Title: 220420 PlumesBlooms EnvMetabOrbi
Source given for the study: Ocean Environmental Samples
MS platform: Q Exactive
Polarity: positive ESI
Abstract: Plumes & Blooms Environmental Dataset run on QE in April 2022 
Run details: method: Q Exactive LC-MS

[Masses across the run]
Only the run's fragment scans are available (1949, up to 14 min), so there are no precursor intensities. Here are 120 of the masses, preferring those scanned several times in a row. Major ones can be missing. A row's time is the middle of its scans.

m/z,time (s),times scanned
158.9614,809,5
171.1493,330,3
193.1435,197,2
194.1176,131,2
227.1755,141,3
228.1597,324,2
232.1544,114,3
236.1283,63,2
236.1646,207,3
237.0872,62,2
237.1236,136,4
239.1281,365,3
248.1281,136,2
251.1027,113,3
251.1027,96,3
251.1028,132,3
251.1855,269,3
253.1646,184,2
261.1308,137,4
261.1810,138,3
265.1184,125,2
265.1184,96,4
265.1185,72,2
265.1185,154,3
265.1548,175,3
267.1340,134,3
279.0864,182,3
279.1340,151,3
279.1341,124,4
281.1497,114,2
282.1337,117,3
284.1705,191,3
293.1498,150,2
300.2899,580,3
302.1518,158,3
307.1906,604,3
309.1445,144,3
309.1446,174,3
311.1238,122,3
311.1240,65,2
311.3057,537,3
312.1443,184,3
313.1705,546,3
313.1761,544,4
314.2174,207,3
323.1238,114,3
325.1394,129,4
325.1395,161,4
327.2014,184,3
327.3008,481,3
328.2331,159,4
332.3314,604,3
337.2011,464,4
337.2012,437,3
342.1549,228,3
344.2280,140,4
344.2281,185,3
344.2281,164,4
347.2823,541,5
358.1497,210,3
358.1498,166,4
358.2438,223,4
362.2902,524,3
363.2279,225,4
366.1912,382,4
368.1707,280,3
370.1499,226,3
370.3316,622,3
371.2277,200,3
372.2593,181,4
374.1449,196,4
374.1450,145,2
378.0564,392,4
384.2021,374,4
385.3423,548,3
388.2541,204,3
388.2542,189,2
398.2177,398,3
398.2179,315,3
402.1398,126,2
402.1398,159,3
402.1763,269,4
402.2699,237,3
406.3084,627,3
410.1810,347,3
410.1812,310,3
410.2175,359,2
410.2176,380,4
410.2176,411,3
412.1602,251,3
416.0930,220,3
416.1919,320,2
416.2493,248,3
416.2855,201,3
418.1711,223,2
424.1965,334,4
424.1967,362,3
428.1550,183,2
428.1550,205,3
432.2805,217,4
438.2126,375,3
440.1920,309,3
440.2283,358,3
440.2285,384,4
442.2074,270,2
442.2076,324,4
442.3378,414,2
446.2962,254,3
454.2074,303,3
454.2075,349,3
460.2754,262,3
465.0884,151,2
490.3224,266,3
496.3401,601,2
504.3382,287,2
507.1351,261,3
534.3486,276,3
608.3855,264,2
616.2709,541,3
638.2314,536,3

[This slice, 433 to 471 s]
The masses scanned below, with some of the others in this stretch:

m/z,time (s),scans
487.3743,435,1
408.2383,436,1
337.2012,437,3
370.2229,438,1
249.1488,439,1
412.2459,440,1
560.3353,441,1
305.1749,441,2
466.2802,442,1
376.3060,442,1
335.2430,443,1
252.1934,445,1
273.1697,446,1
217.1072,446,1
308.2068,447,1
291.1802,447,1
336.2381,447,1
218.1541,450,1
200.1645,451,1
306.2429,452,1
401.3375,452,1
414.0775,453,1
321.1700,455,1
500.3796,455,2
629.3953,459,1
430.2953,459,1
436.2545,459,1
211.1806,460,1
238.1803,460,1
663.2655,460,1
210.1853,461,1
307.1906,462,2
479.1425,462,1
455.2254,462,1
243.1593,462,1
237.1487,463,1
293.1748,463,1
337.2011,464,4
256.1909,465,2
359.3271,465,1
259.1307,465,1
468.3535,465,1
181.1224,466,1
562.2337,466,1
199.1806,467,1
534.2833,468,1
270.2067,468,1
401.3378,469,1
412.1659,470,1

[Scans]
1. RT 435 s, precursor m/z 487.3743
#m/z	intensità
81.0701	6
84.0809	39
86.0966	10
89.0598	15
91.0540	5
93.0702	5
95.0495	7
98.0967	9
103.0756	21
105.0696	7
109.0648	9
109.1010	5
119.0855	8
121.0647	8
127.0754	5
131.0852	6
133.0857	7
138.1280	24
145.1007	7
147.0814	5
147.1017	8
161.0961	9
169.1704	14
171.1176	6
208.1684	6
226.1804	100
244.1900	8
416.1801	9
Tentative composition C26H51N2O6+. (p = 0.54).
Peaks:
  81.0701 C6H9+
  84.0809 C5H10N+
  86.0966 C5H12N+
  91.0540 C7H7+
  93.0702 C7H9+
  95.0495 C6H7O+
  98.0967 C6H12N+
  103.0756 C5H11O2+
  105.0696 C8H9+
  109.0648 C7H9O+
  109.1010 C8H13+
  119.0855 C9H11+
  121.0647 C8H9O+
  127.0754 C7H11O2+
  131.0852 C10H11+
  138.1280 C9H16N+
  145.1007 C11H13+
  147.0814 C10H11O+
  147.1017 C7H15O3+
  161.0961 C11H13O+
  169.1704 C10H21N2+
  171.1176 C13H15+
  226.1804 C13H24NO2+
  244.1900 C13H26NO3+

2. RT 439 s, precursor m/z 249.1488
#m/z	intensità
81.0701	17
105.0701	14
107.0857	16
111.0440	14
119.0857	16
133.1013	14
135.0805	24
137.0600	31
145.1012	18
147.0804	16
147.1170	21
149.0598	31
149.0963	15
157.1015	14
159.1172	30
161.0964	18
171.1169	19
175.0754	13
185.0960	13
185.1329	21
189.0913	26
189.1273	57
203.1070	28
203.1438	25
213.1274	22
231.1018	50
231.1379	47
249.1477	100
C15H21O3+; most likely C15H20O3 as [M+H]+. No structure assigned. (p = 0.77).
Peaks:
  81.0701 C6H9+ loss of C9H12O3
  105.0701 C8H9+ loss of C7H12O3
  107.0857 C8H11+ loss of C7H10O3
  111.0440 C6H7O2+ loss of C9H14O
  119.0857 C9H11+ loss of C6H10O3
  133.1013 C10H13+ loss of C5H8O3
  135.0805 C9H11O+ loss of C6H10O2
  137.0600 C8H9O2+ loss of C7H12O
  145.1012 C11H13+ loss of C4H8O3
  147.0804 C10H11O+ loss of C5H10O2
  147.1170 C11H15+ loss of C4H6O3
  149.0598 C9H9O2+ loss of C6H12O
  149.0963 C10H13O+ loss of C5H8O2
  157.1015 C12H13+ loss of C3H8O3
  159.1172 C12H15+ loss of C3H6O3
  161.0964 C11H13O+ loss of C4H8O2
  171.1169 C13H15+ loss of C2H6O3
  175.0754 C11H11O2+ loss of C4H10O
  185.0960 C13H13O+
  185.1329 C14H17+ loss of CH2O2 + H2O
  189.0913 C12H13O2+ loss of C3H8O
  189.1273 C13H17O+ loss of C2H4O2
  203.1070 C13H15O2+ loss of C2H6O
  203.1438 C14H19O+ loss of CH2O2
  213.1274 C15H17O+ loss of 2 H2O
  231.1379 C15H19O2+ loss of H2O
  249.1477 precursor

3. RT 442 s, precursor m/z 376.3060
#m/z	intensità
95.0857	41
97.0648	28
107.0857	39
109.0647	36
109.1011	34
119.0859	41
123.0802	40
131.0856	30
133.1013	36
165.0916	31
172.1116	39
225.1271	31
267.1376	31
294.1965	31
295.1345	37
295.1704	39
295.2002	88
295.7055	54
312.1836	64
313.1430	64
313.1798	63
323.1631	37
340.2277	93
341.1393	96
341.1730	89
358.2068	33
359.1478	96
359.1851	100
Tentative composition C20H42NO5+. The call may need more than this one scan. Some main peaks are unassigned, so the spectrum may be mixed.

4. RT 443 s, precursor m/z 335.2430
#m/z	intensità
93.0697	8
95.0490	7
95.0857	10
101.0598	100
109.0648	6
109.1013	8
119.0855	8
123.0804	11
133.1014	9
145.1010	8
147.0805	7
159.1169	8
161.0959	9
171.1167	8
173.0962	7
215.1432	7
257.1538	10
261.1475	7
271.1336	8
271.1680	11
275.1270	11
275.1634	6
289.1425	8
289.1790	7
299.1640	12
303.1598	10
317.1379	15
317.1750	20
Candidate ion formulas, none certain: C17H35O6+ 0.31. By mass alone: 133.1014 C10H13+, 123.0804 C8H11O+, 119.0855 C9H11+, 109.1013 C8H13+, 109.0648 C7H9O+, 101.0598 C5H9O2+, 95.0857 C7H11+, 95.0490 C6H7O+, 93.0697 C7H9+.

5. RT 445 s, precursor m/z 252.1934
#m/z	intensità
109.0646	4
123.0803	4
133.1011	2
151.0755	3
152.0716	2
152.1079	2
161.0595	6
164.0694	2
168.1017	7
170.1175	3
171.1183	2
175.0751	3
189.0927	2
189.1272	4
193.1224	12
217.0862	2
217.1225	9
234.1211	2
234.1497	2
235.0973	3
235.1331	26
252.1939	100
Composition C13H27NNaO2+; not identified further. This ion alone may not settle the call.

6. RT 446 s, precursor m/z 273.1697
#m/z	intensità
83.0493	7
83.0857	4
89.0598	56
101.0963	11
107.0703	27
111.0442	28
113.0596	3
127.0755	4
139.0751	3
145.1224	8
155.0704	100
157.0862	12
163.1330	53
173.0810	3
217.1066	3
Tentative composition C14H25O5+. (p = 0.83).
Peaks:
  83.0493 C5H7O+ loss of C9H18O4
  83.0857 C6H11+ loss of C8H14O5
  89.0598 C4H9O2+ loss of C10H16O3
  101.0963 C6H13O+ loss of C8H12O4
  107.0703 C4H11O3+ loss of C10H14O2
  111.0442 C6H7O2+ loss of C8H18O3
  127.0755 C7H11O2+ loss of C7H14O3
  145.1224 C8H17O2+ loss of C6H8O3
  155.0704 C8H11O3+ loss of C6H14O2
  157.0862 C8H13O3+ loss of C6H12O2
  163.1330 C8H19O3+ loss of C6H6O2
Candidates for C14H26O6 [M+H-H2O]+, with the chance of each:
  14% 6-[2-(2-butoxyethoxy)ethoxy]-6-oxohexanoic acid, CCCCOCCOCCOC(=O)CCCCC(=O)O
  86% other

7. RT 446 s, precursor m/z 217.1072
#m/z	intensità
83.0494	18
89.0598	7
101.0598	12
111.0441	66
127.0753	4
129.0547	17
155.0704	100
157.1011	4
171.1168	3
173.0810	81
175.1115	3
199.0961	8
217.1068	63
Tentatively Lactone G (AA-DEG), O=C1CCCCC(=O)OCCOCCO1 (C10H16O5, [M+H]+). (p = 0.62).
Peaks:
  83.0494 C5H7O+ loss of C5H10O4
  89.0598 C4H9O2+ loss of C6H8O3
  101.0598 C5H9O2+ loss of C5H8O3
  111.0441 C6H7O2+ loss of C4H10O3
  127.0753 C7H11O2+ loss of C3H6O3
  129.0547 C6H9O3+ loss of C4H8O2
  155.0704 C8H11O3+ loss of C2H6O2
  173.0810 C8H13O4+ loss of C2H4O
  199.0961 C10H15O4+ loss of H2O
  217.1068 precursor
Candidates for C10H16O5 [M+H]+, with the chance of each:
  62% Lactone G (AA-DEG), O=C1CCCCC(=O)OCCOCCO1
  38% other

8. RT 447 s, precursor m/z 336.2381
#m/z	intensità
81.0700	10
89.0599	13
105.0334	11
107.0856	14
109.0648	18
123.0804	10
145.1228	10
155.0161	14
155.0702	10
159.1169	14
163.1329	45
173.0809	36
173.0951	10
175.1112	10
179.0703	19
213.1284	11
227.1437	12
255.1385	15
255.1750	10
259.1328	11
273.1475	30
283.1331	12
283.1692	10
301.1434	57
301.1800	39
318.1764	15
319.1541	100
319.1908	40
Tentative composition C16H34NO6+. This ion alone may not settle the call. Some main peaks are unassigned, so the spectrum may be mixed.

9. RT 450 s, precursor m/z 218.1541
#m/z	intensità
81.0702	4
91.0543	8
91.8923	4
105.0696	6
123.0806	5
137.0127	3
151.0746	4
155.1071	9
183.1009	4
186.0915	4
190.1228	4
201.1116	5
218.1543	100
Composition C14H20NO+; not identified further. A better scan would help confirm this.

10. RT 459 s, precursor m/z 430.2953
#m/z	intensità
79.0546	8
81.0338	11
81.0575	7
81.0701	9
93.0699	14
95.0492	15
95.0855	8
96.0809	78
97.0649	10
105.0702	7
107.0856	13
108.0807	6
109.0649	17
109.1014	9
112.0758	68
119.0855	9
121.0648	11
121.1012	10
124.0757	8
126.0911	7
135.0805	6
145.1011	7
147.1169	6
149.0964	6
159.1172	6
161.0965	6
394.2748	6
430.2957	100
Composition C26H40NO4+; not identified further. (p = 1.00).
Peaks:
  79.0546 C6H7+
  81.0338 C5H5O+
  81.0701 C6H9+
  93.0699 C7H9+
  95.0492 C6H7O+
  95.0855 C7H11+
  96.0809 C6H10N+
  97.0649 C6H9O+
  105.0702 C8H9+
  107.0856 C8H11+
  108.0807 C7H10N+
  109.0649 C7H9O+
  109.1014 C8H13+
  112.0758 C6H10NO+
  119.0855 C9H11+
  121.0648 C8H9O+
  121.1012 C9H13+
  124.0757 C7H10NO+
  126.0911 C7H12NO+
  135.0805 C9H11O+
  145.1011 C11H13+
  147.1169 C11H15+
  149.0964 C10H13O+
  159.1172 C12H15+
  161.0965 C11H13O+
  394.2748 C26H36NO2+ loss of 2 H2O
  430.2957 precursor

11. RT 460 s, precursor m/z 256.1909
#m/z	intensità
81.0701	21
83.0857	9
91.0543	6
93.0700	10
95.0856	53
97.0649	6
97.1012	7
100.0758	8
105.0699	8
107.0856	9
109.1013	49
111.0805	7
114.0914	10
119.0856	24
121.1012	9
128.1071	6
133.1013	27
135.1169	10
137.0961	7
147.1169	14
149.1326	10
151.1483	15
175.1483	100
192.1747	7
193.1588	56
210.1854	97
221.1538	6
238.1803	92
C14H26NO3+; most likely C14H25NO3 as [M+H]+. No structure assigned. (p = 0.90).
Peaks:
  81.0701 C6H9+ loss of C8H17NO3
  83.0857 C6H11+ loss of C8H15NO3
  91.0543 C7H7+
  93.0700 C7H9+ loss of C7H17NO3
  95.0856 C7H11+ loss of C7H15NO3
  97.0649 C6H9O+ loss of C8H17NO2
  97.1012 C7H13+ loss of C7H13NO3
  100.0758 C5H10NO+ loss of C9H16O2
  105.0699 C8H9+
  107.0856 C8H11+ loss of C6H15NO3
  109.1013 C8H13+ loss of C6H13NO3
  111.0805 C7H11O+ loss of C7H15NO2
  114.0914 C6H12NO+ loss of C8H14O2
  119.0856 C9H11+
  121.1012 C9H13+ loss of C5H13NO3
  128.1071 C7H14NO+ loss of C7H12O2
  133.1013 C10H13+
  135.1169 C10H15+ loss of C4H11NO3
  137.0961 C9H13O+ loss of C5H13NO2
  147.1169 C11H15+
  149.1326 C11H17+ loss of C3H9NO3
  151.1483 C11H19+ loss of C3H7NO3
  175.1483 C13H19+
  192.1747 C13H22N+ loss of CH2O2 + H2O
  193.1588 C13H21O+ loss of CH5NO2
  210.1854 C13H24NO+ loss of CH2O2
  221.1538 C14H21O2+ loss of H2O + NH3
  238.1803 C14H24NO2+ loss of H2O

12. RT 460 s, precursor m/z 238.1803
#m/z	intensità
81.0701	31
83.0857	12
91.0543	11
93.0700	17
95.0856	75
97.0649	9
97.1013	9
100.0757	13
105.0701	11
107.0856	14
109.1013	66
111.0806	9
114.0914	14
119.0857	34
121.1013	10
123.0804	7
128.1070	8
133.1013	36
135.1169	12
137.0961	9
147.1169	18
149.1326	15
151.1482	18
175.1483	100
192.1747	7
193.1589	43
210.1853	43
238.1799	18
Comes out with scan 11, and the two masses fit one molecule, C14H25NO3, as [M+H]+ there and [M+H-H2O]+ here. That would make the ion C14H24NO2+.
Peaks:
  81.0701 C6H9+ loss of C8H15NO2
  83.0857 C6H11+ loss of C8H13NO2
  91.0543 C7H7+ loss of C7H17NO2
  93.0700 C7H9+ loss of C7H15NO2
  95.0856 C7H11+ loss of C7H13NO2
  97.0649 C6H9O+ loss of C8H15NO
  97.1013 C7H13+ loss of C7H11NO2
  100.0757 C5H10NO+ loss of C9H14O
  105.0701 C8H9+ loss of C6H15NO2
  107.0856 C8H11+ loss of C6H13NO2
  109.1013 C8H13+ loss of C6H11NO2
  111.0806 C7H11O+ loss of C7H13NO
  114.0914 C6H12NO+ loss of C8H12O
  119.0857 C9H11+ loss of C5H13NO2
  121.1013 C9H13+ loss of C5H11NO2
  123.0804 C8H11O+ loss of C6H13NO
  128.1070 C7H14NO+ loss of C7H10O
  133.1013 C10H13+ loss of C4H11NO2
  135.1169 C10H15+ loss of C4H9NO2
  137.0961 C9H13O+ loss of C5H11NO
  147.1169 C11H15+ loss of C3H9NO2
  149.1326 C11H17+ loss of C3H7NO2
  151.1482 C11H19+ loss of C3H5NO2
  175.1483 C13H19+ loss of CH5NO2
  192.1747 C13H22N+ loss of CH2O2
  193.1589 C13H21O+ loss of CH3NO
  210.1853 C13H24NO+ loss of CO
  238.1799 precursor

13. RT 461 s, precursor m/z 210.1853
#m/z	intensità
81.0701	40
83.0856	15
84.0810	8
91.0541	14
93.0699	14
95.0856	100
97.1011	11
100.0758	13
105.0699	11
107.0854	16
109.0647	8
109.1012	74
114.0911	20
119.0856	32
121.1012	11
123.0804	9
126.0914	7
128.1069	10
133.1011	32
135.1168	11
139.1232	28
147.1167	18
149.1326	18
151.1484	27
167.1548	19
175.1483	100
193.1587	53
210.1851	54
Composition C13H24NO+; not identified further. (p = 0.99).
Peaks:
  81.0701 C6H9+ loss of C7H15NO
  83.0856 C6H11+ loss of C7H13NO
  84.0810 C5H10N+ loss of C8H14O
  91.0541 C7H7+
  93.0699 C7H9+ loss of C6H15NO
  95.0856 C7H11+ loss of C6H13NO
  97.1011 C7H13+ loss of C6H11NO
  100.0758 C5H10NO+ loss of C8H14
  105.0699 C8H9+
  107.0854 C8H11+ loss of C5H13NO
  109.0647 C7H9O+ loss of C6H15N
  109.1012 C8H13+ loss of C5H11NO
  114.0911 C6H12NO+ loss of C7H12
  121.1012 C9H13+ loss of C4H11NO
  123.0804 C8H11O+ loss of C5H13N
  126.0914 C7H12NO+ loss of C6H12
  128.1069 C7H14NO+ loss of C6H10
  133.1011 C10H13+
  135.1168 C10H15+ loss of C3H9NO
  147.1167 C11H15+
  149.1326 C11H17+ loss of C2H7NO
  151.1484 C11H19+ loss of C2H5NO
  175.1483 C13H19+ loss of H2O + NH3
  193.1587 C13H21O+ loss of NH3
  210.1851 precursor

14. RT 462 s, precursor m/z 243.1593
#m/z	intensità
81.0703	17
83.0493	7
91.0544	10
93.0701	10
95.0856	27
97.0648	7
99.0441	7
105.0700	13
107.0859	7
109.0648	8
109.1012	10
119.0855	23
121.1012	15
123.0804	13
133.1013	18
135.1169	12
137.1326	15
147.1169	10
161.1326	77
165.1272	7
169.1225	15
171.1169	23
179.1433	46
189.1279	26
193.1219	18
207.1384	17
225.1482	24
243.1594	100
C13H23O4+; most likely C13H22O4 as [M+H]+. No structure assigned. (p = 0.95). Class: Fatty Acyls.
Peaks:
  81.0703 C6H9+ loss of C7H14O4
  83.0493 C5H7O+ loss of C8H16O3
  91.0544 C7H7+
  93.0701 C7H9+ loss of C6H14O4
  95.0856 C7H11+ loss of C6H12O4
  97.0648 C6H9O+ loss of C7H14O3
  99.0441 C5H7O2+ loss of C8H16O2
  105.0700 C8H9+
  107.0859 C8H11+ loss of C5H12O4
  109.0648 C7H9O+ loss of C6H14O3
  109.1012 C8H13+ loss of C5H10O4
  119.0855 C9H11+
  121.1012 C9H13+ loss of C4H10O4
  123.0804 C8H11O+ loss of C5H12O3
  133.1013 C10H13+
  135.1169 C10H15+ loss of C3H8O4
  137.1326 C10H17+ loss of C3H6O4
  147.1169 C11H15+
  161.1326 C12H17+
  165.1272 C11H17O+ loss of C2H6O3
  169.1225 C10H17O2+ loss of C3H6O2
  171.1169 C13H15+
  179.1433 C12H19O+ loss of CH2O2 + H2O
  189.1279 C13H17O+ loss of 3 H2O
  193.1219 C12H17O2+
  207.1384 C13H19O2+ loss of 2 H2O
  225.1482 C13H21O3+ loss of H2O
  243.1594 precursor

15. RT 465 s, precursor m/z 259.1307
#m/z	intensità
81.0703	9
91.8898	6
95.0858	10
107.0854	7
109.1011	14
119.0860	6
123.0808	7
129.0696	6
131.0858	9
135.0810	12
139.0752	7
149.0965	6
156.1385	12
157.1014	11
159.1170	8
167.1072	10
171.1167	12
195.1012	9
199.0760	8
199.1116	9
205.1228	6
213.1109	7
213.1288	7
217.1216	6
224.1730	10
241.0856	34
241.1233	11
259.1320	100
C14H20NaO3+; most likely C14H20O3 as [M+Na]+. No structure assigned. This ion alone may not settle the call. (p = 0.88).
Peaks:
  81.0703 C6H9+ loss of C8H11NaO3
  95.0858 C7H11+ loss of C7H9NaO3
  107.0854 C8H11+ loss of C6H9NaO3
  109.1011 C8H13+ loss of C6H7NaO3
  119.0860 C9H11+ loss of C5H9NaO3
  123.0808 C8H11O+ loss of C6H9NaO2
  129.0696 C10H9+
  131.0858 C10H11+ loss of C4H9NaO3
  135.0810 C9H11O+ loss of C5H9NaO2
  139.0752 C8H11O2+ loss of C6H9NaO
  149.0965 C10H13O+ loss of C4H7NaO2
  157.1014 C12H13+
  159.1170 C12H15+ loss of C2H5NaO3
  167.1072 C10H15O2+ loss of C4H5NaO
  171.1167 C13H15+
  195.1012 C11H15O3+ loss of C3H5Na
  199.1116 C14H15O+
  205.1228 C13H17O2+ loss of CH3NaO
  217.1216 C14H17O2+
  259.1320 precursor

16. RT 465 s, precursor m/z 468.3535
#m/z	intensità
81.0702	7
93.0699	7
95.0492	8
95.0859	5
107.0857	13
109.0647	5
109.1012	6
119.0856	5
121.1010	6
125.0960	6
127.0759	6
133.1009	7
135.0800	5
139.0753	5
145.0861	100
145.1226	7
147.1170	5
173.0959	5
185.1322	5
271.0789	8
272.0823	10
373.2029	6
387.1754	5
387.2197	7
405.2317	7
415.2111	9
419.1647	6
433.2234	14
Candidate ion formulas, none certain: C23H50NO8+ 0.39. By mass alone: 145.1226 C8H17O2+, 145.0861 C7H13O3+, 133.1009 C10H13+, 127.0759 C7H11O2+, 125.0960 C8H13O+, 121.1010 C9H13+, 119.0856 C9H11+, 109.1012 C8H13+, 107.0857 C8H11+, 95.0859 C7H11+, 95.0492 C6H7O+, 93.0699 C7H9+, 81.0702 C6H9+.

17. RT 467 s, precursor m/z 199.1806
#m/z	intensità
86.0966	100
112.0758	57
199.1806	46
Composition C11H23N2O+; not identified further. (p = 0.99).
Peaks:
  86.0966 C5H12N+ loss of C6H11NO
  112.0758 C6H10NO+ loss of C5H13N
  199.1806 precursor

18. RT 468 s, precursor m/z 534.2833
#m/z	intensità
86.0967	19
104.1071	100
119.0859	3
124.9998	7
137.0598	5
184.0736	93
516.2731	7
Ion C25H45NO9P+; neutral C25H44NO9P, RDBE 5; structure open.
Peaks:
  86.0967 C5H12N+
  104.1071 C5H14NO+
  124.9998 C2H6O4P+
  137.0598 C8H9O2+
  184.0736 C5H15NO4P+
  516.2731 C25H43NO8P+ loss of H2O

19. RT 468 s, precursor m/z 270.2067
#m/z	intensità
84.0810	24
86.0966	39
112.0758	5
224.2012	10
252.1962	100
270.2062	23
C15H28NO3+; most likely C15H27NO3 as [M+H]+. No structure assigned. (p = 1.00). Class: Fatty Acyls.
Peaks:
  84.0810 C5H10N+ loss of C10H18O3
  86.0966 C5H12N+ loss of C10H16O3
  112.0758 C6H10NO+ loss of C9H18O2
  224.2012 C14H26NO+ loss of CH2O2
  252.1962 C15H26NO2+ loss of H2O
  270.2062 precursor
Candidates for C15H27NO3 [M+H]+, with the chance of each:
  21% 10-oxo-10-piperidin-1-yldecanoic acid, O=C(O)CCCCCCCCC(=O)N1CCCCC1 (in silico)
  79% other

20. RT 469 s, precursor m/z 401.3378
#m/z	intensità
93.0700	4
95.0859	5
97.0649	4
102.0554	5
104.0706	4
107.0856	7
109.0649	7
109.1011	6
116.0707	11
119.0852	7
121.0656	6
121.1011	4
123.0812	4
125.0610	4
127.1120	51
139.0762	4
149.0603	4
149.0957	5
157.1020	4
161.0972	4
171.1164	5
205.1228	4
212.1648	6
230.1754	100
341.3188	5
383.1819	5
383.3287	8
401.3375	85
Level 4: C22H44N2O4 | [M+H]+.
Peaks:
  95.0859 C7H11+
  97.0649 C6H9O+
  102.0554 C4H8NO2+
  104.0706 C4H10NO2+
  107.0856 C8H11+
  109.0649 C7H9O+
  109.1011 C8H13+
  116.0707 C5H10NO2+
  119.0852 C9H11+
  121.0656 C8H9O+
  121.1011 C9H13+
  127.1120 C8H15O+
  139.0762 C8H11O2+
  149.0603 C9H9O2+
  149.0957 C10H13O+
  157.1020 C12H13+
  171.1164 C13H15+
  205.1228 C13H17O2+
  212.1648 C12H22NO2+ loss of C10H23NO2
  230.1754 C12H24NO3+ loss of C10H21NO
  401.3375 precursor

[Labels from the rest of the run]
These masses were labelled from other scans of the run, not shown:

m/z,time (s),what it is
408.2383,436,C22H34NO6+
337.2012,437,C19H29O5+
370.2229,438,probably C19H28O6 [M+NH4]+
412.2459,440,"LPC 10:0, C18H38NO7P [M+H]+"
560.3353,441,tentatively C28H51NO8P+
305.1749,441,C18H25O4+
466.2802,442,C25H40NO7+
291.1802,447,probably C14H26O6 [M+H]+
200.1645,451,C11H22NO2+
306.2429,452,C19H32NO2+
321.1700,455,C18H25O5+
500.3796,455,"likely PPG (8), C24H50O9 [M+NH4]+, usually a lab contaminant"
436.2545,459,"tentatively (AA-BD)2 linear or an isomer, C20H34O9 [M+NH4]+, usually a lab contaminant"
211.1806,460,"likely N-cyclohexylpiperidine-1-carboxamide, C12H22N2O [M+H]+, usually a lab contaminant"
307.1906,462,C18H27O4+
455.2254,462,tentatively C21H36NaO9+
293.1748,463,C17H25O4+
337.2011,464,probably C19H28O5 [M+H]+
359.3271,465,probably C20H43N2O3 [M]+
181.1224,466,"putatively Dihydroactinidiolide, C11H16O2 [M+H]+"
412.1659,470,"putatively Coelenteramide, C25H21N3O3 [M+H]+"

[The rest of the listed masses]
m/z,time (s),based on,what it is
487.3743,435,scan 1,tentatively C26H51N2O6+
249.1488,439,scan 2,probably C15H20O3 [M+H]+
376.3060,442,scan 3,tentatively C20H42NO5+ (the spectrum may be mixed)
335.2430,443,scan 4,unlabelled
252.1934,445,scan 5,probably C13H27NNaO2+
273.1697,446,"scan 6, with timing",probably [M+H-H2O]+ of the molecule that gives 291.1802 (C14H26O6)
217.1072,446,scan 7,"tentatively Lactone G (AA-DEG), C10H16O5 [M+H]+, usually a lab contaminant"
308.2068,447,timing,probably [M+NH4]+ of the molecule that gives 291.1802 (C14H26O6)
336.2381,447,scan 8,tentatively C16H34NO6+ (the spectrum may be mixed)
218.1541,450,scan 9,probably C14H20NO+
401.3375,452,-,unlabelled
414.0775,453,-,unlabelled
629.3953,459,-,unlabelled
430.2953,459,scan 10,C26H40NO4+
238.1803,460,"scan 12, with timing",probably [M+H-H2O]+ of the molecule that gives 256.1909 (C14H25NO3)
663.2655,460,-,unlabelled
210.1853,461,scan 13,C13H24NO+
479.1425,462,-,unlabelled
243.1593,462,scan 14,probably C13H22O4 [M+H]+
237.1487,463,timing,probably [M+H]+ of the molecule that gives 259.1307 (C14H20O3)
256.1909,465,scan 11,probably C14H25NO3 [M+H]+
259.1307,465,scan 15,probably C14H20O3 [M+Na]+
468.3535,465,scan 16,unlabelled
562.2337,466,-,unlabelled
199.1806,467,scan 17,C11H23N2O+
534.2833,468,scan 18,C25H45NO9P+
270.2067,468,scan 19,probably C15H27NO3 [M+H]+
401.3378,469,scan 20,probably C22H44N2O4 [M+H]+

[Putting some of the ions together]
- At 447 s, 3 masses probably come from one molecule, C14H26O6: 291.1802 [M+H]+, 308.2068 [M+NH4]+ and 273.1697 [M+H-H2O]+.
- At 465 s, 2 masses probably come from one molecule, C14H25NO3: 256.1909 [M+H]+ and 238.1803 [M+H-H2O]+.
- At 465 s, 2 masses probably come from one molecule, C14H20O3: 259.1307 [M+Na]+ and 237.1487 [M+H]+.